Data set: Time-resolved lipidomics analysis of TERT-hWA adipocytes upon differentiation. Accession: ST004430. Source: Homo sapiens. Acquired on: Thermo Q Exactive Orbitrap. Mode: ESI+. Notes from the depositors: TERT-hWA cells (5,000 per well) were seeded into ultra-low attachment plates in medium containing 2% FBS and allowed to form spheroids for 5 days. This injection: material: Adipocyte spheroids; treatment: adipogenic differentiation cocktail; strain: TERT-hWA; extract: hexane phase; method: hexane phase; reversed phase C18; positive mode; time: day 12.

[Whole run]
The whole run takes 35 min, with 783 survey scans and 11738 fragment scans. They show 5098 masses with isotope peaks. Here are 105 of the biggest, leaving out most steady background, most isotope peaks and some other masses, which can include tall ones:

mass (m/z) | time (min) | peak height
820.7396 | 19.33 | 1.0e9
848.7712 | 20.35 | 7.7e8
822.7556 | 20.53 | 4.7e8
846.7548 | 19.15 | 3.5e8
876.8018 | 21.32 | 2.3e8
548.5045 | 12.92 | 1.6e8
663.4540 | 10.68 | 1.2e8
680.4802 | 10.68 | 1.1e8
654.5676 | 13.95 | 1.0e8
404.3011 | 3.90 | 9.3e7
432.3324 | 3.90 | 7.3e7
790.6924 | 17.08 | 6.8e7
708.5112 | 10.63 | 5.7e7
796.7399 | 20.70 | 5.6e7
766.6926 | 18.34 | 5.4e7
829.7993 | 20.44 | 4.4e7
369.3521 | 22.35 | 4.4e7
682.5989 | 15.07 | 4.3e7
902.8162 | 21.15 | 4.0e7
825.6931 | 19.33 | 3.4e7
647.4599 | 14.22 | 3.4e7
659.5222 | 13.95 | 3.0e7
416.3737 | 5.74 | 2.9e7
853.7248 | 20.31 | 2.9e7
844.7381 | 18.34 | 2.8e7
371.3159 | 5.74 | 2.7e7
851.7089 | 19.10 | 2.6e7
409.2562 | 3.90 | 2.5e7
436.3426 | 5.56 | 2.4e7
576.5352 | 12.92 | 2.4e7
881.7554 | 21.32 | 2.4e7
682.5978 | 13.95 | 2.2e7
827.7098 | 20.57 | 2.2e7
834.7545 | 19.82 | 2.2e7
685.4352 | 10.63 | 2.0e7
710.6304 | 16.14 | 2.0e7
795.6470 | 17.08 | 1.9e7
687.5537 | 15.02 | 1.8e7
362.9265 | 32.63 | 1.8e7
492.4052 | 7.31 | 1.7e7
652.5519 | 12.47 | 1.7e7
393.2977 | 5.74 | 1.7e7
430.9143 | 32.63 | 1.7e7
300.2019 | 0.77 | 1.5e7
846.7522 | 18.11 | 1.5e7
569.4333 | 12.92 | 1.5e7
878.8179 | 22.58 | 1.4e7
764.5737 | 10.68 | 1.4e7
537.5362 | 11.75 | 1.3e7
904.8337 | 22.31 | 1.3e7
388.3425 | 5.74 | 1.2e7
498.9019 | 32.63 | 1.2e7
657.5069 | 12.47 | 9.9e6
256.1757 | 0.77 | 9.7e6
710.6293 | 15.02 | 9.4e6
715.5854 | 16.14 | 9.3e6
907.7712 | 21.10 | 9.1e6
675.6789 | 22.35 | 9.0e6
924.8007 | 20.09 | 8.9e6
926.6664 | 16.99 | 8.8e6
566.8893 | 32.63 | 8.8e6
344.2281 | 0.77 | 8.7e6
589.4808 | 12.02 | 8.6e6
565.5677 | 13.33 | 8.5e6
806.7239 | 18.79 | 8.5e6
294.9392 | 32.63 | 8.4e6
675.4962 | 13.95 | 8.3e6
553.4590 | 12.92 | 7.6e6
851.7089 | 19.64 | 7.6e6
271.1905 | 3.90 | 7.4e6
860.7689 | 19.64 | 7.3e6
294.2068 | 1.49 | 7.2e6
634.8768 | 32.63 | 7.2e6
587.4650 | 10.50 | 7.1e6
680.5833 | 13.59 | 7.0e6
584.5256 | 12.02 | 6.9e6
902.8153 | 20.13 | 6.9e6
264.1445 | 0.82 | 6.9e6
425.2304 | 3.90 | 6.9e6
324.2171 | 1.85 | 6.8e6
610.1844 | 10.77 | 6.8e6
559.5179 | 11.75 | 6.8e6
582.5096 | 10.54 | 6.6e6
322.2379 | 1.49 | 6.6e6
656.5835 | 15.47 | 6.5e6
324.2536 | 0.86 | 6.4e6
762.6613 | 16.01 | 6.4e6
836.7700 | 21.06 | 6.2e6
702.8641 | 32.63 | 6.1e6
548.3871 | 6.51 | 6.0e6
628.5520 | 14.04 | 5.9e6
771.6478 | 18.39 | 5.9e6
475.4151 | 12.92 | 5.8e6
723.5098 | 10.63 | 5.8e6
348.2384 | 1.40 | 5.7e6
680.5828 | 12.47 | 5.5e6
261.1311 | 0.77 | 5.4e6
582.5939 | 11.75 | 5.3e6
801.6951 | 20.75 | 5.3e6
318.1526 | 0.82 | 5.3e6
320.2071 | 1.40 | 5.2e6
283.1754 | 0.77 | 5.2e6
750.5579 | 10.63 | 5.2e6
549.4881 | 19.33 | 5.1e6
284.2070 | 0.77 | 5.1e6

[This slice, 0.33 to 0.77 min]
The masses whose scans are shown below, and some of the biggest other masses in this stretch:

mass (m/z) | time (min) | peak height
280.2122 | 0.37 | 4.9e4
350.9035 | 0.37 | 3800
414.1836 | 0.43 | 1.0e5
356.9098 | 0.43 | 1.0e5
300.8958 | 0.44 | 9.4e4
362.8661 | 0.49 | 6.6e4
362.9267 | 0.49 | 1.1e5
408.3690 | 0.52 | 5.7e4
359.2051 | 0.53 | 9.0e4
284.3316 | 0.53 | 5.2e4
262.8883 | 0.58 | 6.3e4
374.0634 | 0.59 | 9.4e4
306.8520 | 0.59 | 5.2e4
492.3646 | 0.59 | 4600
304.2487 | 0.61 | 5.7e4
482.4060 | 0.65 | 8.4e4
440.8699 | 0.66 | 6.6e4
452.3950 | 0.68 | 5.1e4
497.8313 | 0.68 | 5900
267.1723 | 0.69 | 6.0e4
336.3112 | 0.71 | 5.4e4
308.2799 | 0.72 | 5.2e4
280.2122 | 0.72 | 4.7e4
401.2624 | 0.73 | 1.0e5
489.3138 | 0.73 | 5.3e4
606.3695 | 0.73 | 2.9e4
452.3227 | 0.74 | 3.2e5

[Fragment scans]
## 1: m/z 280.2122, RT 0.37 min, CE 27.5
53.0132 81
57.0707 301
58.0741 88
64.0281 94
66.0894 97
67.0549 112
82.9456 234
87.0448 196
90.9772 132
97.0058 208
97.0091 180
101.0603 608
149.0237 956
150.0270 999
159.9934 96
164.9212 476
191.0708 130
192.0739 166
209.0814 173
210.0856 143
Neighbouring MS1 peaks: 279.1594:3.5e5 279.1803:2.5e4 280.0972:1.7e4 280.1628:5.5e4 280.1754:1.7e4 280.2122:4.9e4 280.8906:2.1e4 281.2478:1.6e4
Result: Peaks explained: 101.0603 C5H9O2+, 87.0448 C4H7O2+, 57.0707 C4H9+. Tentative composition C13H30NO5+. The spectrum may be mixed.

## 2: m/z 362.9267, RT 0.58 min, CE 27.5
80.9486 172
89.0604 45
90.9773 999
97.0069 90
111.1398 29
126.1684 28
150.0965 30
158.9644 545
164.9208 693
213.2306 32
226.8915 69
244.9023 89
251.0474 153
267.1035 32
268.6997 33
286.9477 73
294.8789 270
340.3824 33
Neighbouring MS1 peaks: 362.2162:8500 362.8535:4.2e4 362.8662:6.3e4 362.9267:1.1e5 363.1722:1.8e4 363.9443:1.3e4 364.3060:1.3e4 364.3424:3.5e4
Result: Reads as salt cluster ion. Confidence 0.80. The spectrum may be mixed.

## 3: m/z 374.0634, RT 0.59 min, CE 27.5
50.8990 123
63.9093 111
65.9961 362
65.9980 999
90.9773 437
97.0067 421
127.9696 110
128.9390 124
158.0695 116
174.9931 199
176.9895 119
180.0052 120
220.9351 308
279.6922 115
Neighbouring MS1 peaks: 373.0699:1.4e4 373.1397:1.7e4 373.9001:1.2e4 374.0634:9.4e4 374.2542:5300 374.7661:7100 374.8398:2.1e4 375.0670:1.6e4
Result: Reads as inorganic or metal-containing ion. This scan alone may not settle the call. Confidence 0.78.

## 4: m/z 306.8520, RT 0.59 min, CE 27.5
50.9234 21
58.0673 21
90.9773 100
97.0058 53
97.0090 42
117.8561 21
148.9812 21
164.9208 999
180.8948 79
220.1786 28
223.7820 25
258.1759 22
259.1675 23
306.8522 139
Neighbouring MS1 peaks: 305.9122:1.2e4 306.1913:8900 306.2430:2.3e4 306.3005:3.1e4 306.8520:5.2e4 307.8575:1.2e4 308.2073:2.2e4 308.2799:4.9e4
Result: Reads as inorganic or metal-containing ion. Confidence 0.80.

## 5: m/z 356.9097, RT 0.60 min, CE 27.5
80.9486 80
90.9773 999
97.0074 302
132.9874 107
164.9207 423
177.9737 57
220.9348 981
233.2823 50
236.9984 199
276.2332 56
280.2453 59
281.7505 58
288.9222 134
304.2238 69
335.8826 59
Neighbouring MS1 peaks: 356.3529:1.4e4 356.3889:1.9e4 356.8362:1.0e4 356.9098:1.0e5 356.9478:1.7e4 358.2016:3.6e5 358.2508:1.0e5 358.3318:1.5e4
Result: Reads as inorganic or metal-containing ion. Confidence 0.80.

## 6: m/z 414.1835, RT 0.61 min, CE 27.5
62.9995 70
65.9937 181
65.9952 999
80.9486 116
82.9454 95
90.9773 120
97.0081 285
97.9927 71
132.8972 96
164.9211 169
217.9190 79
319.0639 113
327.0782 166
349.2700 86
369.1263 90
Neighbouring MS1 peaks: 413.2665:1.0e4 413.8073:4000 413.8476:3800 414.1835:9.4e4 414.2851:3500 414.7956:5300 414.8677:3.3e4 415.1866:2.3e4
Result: Candidate ion formulas, none certain: C23H29NO4P+ 0.24.

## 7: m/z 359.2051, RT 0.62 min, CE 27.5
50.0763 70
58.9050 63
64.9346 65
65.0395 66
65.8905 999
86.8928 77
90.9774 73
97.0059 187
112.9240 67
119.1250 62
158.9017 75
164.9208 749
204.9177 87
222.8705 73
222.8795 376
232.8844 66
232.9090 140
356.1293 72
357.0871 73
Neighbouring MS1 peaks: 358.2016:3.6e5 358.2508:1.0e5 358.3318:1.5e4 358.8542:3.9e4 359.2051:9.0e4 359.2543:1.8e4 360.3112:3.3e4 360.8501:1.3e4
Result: Tentative composition C21H28NO4+. What was isolated is the M+1 isotope of that ion.

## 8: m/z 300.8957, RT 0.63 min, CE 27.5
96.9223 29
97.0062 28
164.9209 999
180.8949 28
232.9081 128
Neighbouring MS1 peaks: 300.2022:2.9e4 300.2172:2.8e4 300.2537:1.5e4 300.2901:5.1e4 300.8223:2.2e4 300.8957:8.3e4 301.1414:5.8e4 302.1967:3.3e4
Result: Reads as inorganic or metal-containing ion. Confidence 0.80. The spectrum may be mixed.

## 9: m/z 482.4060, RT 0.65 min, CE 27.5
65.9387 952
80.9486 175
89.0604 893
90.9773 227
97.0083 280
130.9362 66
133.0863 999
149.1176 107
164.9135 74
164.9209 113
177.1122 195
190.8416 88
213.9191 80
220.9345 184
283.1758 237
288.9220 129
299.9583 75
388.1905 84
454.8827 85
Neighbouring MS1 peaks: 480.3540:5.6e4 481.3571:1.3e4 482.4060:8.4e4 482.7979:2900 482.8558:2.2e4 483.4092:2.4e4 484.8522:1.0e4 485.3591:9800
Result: C25H56NO7+; most likely C25H52O7 as [M+NH4]+. No structure assigned. This scan alone may not settle the call. Confidence 0.91.
Chance of each structure for C25H52O7 [M+NH4]+:
CCCCCCCCCCCCCOCCOCCOCCOCCOCCOCCO, p=0.26
CC(C)CCCCCCCCCCOCCOCCOCCOCCOCCOCCO, p=0.04
CCCCCCCCCCCC(C)OCCOCCOCCOCCOCCOCCO (in silico), p=0.03
other, p=0.67

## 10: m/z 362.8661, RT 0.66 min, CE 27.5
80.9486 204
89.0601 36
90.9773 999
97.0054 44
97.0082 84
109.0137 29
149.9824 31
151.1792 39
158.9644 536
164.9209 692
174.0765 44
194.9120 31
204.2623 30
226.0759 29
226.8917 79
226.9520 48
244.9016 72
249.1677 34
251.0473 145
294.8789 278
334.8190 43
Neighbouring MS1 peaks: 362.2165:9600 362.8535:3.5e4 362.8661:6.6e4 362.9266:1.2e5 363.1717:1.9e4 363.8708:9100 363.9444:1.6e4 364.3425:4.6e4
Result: Reads as inorganic or metal-containing ion. Confidence 0.80. The spectrum may be mixed.

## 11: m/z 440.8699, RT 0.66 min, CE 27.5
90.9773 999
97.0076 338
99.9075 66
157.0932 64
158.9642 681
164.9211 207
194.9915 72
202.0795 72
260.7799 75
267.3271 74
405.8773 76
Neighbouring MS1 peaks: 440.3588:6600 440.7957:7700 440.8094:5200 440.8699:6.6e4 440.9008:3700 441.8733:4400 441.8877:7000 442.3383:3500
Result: Reads as inorganic or metal-containing ion. Confidence 0.80.

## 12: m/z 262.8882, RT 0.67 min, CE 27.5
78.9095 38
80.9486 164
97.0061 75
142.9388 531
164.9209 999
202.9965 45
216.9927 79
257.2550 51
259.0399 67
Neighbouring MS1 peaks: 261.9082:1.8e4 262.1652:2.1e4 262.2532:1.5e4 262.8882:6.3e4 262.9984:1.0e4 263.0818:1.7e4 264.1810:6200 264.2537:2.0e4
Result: Reads as inorganic or metal-containing ion. Confidence 0.80. The spectrum may be mixed.

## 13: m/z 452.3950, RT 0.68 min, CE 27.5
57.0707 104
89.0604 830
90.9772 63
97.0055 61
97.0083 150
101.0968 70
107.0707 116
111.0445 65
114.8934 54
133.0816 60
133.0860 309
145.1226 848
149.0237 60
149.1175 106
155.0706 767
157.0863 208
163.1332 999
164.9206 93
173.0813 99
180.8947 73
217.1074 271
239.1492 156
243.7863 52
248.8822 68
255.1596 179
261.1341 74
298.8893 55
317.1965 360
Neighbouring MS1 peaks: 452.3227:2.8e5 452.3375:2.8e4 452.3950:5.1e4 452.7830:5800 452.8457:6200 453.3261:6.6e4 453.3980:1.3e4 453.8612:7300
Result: Peaks explained: 239.1492 C10H23O6+, 163.1332 C8H19O3+, 157.0863 C8H13O3+, 155.0706 C8H11O3+, 145.1226 C8H17O2+, 107.0707 C4H11O3+. C24H54NO6+; most likely C24H50O6 as [M+NH4]+. No structure assigned. Confidence 0.75. The spectrum may be mixed.
Chance of each structure for C24H50O6 [M+NH4]+:
CCCCCCCCCCCCCCOCCOCCOCCOCCOCCO, p=0.18
CCCCCCCCCCOCCOCCOCCOCCOCCOCCCC, p=0.09
other, p=0.73

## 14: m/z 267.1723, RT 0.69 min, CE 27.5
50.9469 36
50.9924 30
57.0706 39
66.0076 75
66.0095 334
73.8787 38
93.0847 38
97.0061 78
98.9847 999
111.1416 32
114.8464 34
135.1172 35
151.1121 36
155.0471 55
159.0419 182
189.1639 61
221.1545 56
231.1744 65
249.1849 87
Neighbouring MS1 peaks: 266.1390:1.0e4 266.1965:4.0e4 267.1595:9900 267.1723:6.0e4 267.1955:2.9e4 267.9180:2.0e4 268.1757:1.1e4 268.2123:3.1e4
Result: Peaks explained: 155.0471 C4H12O4P+, 98.9847 H4O4P+, 97.0061 CH6O3P+. C12H28O4P+; most likely C12H27O4P as [M+H]+. No structure assigned. Confidence 0.82. The spectrum may be mixed.
Chance of each structure for C12H27O4P [M+H]+:
Tributyl phosphate, CCCCOP(=O)(OCCCC)OCCCC, p=0.33
Triisobutyl phosphate, CC(C)COP(=O)(OCC(C)C)OCC(C)C, p=0.10
other, p=0.57

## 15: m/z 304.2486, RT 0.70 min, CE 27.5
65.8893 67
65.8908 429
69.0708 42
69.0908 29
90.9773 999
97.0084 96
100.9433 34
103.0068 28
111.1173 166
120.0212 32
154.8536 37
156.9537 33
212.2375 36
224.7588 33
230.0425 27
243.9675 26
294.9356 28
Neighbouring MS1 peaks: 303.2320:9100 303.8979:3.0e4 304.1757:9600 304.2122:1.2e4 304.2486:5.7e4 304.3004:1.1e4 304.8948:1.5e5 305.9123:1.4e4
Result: The ion is C16H34NO4+. This scan alone may not settle the call. Some main peaks are unassigned, so the spectrum may be mixed. The spectrum may be mixed.

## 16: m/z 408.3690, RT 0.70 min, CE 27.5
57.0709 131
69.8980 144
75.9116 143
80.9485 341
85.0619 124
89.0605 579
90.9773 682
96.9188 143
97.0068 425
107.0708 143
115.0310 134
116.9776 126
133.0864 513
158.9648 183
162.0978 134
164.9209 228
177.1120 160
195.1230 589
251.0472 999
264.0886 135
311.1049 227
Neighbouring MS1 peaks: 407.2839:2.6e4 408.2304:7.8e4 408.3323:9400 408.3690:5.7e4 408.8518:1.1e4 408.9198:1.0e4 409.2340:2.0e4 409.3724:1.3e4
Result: Tentative composition C22H50NO5+. This spectrum alone may not be enough to confirm it. Some main peaks are unassigned, so the spectrum may be mixed. The spectrum may be mixed.

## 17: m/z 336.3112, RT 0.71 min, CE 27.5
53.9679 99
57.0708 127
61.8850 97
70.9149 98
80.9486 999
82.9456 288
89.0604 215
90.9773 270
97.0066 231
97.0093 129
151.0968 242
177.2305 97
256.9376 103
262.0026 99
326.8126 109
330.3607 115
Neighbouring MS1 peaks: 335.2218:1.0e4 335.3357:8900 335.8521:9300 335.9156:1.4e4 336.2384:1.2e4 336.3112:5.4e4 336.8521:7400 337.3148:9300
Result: Tentative composition C18H42NO4+. This scan alone may not settle the call. Some main peaks are unassigned, so the spectrum may be mixed. The spectrum may be mixed.

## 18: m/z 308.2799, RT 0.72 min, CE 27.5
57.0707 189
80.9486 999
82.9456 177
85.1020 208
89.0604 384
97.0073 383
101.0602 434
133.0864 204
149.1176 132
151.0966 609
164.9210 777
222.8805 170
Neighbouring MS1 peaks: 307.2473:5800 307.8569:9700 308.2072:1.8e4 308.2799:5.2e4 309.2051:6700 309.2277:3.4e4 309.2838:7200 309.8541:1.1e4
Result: Fragment formulas: 151.0966 C6H15O4+, 101.0602 C5H9O2+, 85.1020 C6H13+. C16H38NO4+; most likely C16H34O4 as [M+NH4]+. No structure assigned.

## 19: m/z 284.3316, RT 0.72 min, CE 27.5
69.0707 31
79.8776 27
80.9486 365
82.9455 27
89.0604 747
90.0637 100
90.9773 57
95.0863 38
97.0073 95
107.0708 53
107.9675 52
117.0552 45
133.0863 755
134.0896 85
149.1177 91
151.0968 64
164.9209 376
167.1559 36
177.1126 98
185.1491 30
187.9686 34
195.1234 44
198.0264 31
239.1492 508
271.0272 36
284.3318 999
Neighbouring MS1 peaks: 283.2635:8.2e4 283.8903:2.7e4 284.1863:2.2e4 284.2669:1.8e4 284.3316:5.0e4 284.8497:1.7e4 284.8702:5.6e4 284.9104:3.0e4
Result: Tentative composition C19H42N+. Some main peaks are unassigned, so the spectrum may be mixed. The spectrum may be mixed.

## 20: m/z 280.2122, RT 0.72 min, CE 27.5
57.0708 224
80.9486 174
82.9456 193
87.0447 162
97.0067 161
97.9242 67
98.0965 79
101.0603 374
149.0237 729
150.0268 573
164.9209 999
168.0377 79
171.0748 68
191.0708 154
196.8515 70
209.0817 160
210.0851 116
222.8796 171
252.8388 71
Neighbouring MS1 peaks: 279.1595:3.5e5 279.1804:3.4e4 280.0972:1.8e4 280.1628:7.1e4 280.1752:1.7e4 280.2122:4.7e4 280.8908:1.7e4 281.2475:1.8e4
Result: Assigned ions: 101.0603 C5H9O2+, 57.0708 C4H9+. Tentative composition C13H30NO5+. The spectrum may be mixed.

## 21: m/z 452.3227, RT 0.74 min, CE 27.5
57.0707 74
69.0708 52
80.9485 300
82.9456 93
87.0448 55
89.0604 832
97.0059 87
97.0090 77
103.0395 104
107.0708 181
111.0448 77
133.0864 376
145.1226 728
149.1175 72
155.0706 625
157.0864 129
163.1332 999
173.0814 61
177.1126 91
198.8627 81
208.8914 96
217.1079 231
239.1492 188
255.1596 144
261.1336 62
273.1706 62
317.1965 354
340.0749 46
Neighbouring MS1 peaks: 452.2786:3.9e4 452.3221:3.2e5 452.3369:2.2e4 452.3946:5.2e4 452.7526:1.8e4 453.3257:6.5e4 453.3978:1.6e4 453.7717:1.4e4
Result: Assigned ions: 163.1332 C8H19O3+, 155.0706 C8H11O3+, 145.1226 C8H17O2+, 89.0604 C4H9O2+. Likely Bis[2-(2-butoxyethoxy)ethyl] hexandioate, CCCCOCCOCCOC(=O)CCCCC(=O)OCCOCCOCCCC (C22H42O8, [M+NH4]+). Confidence 0.70.
Chance of each structure for C22H42O8 [M+NH4]+:
Bis[2-(2-butoxyethoxy)ethyl] hexandioate, CCCCOCCOCCOC(=O)CCCCC(=O)OCCOCCOCCCC, p=0.70
other, p=0.30

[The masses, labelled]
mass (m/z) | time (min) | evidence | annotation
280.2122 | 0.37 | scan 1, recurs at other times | tentatively C13H30NO5+ (the spectrum may be mixed) (perhaps background, or a peak's tail)
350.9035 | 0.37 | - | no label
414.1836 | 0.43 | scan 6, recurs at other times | no label (perhaps background, or a peak's tail)
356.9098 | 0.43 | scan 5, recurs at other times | probably an inorganic or metal-containing ion (perhaps background, or a peak's tail)
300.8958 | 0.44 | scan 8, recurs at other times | probably an inorganic or metal-containing ion (perhaps background, or a peak's tail)
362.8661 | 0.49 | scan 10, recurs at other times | probably an inorganic or metal-containing ion (perhaps background, or a peak's tail)
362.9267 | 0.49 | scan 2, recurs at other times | probably a salt cluster ion (perhaps background, or a peak's tail)
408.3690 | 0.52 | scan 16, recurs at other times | tentatively C22H50NO5+ (the spectrum may be mixed) (perhaps background, or a peak's tail)
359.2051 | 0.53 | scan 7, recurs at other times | perhaps an isotope peak of C21H28NO4+ (perhaps background, or a peak's tail)
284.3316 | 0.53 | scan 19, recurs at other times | tentatively C19H42N+ (the spectrum may be mixed) (perhaps background, or a peak's tail)
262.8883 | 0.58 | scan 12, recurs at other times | probably an inorganic or metal-containing ion (perhaps background, or a peak's tail)
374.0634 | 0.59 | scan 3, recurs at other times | probably an inorganic or metal-containing ion (perhaps background, or a peak's tail)
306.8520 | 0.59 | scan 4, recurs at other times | probably an inorganic or metal-containing ion (perhaps background, or a peak's tail)
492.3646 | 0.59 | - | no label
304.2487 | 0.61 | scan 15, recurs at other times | probably C16H34NO4+ (the spectrum may be mixed) (perhaps background, or a peak's tail)
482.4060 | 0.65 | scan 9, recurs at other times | probably C25H52O7 [M+NH4]+ (perhaps background, or a peak's tail)
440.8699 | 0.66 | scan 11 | probably an inorganic or metal-containing ion
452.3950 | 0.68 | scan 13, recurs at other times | probably C24H50O6 [M+NH4]+ (the spectrum may be mixed) (perhaps background, or a peak's tail)
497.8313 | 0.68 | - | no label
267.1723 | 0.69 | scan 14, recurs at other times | probably C12H27O4P [M+H]+ (the spectrum may be mixed) (perhaps background, or a peak's tail)
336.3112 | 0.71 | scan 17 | tentatively C18H42NO4+ (the spectrum may be mixed)
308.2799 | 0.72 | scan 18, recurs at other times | probably C16H34O4 [M+NH4]+ (perhaps background, or a peak's tail)
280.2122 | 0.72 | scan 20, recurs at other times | tentatively C13H30NO5+ (the spectrum may be mixed) (perhaps background, or a peak's tail)
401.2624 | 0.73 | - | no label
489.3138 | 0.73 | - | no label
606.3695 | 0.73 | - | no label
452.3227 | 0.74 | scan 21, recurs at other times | likely Bis[2-(2-butoxyethoxy)ethyl] hexandioate, C22H42O8 [M+NH4]+, usually a lab contaminant (perhaps background, or a peak's tail)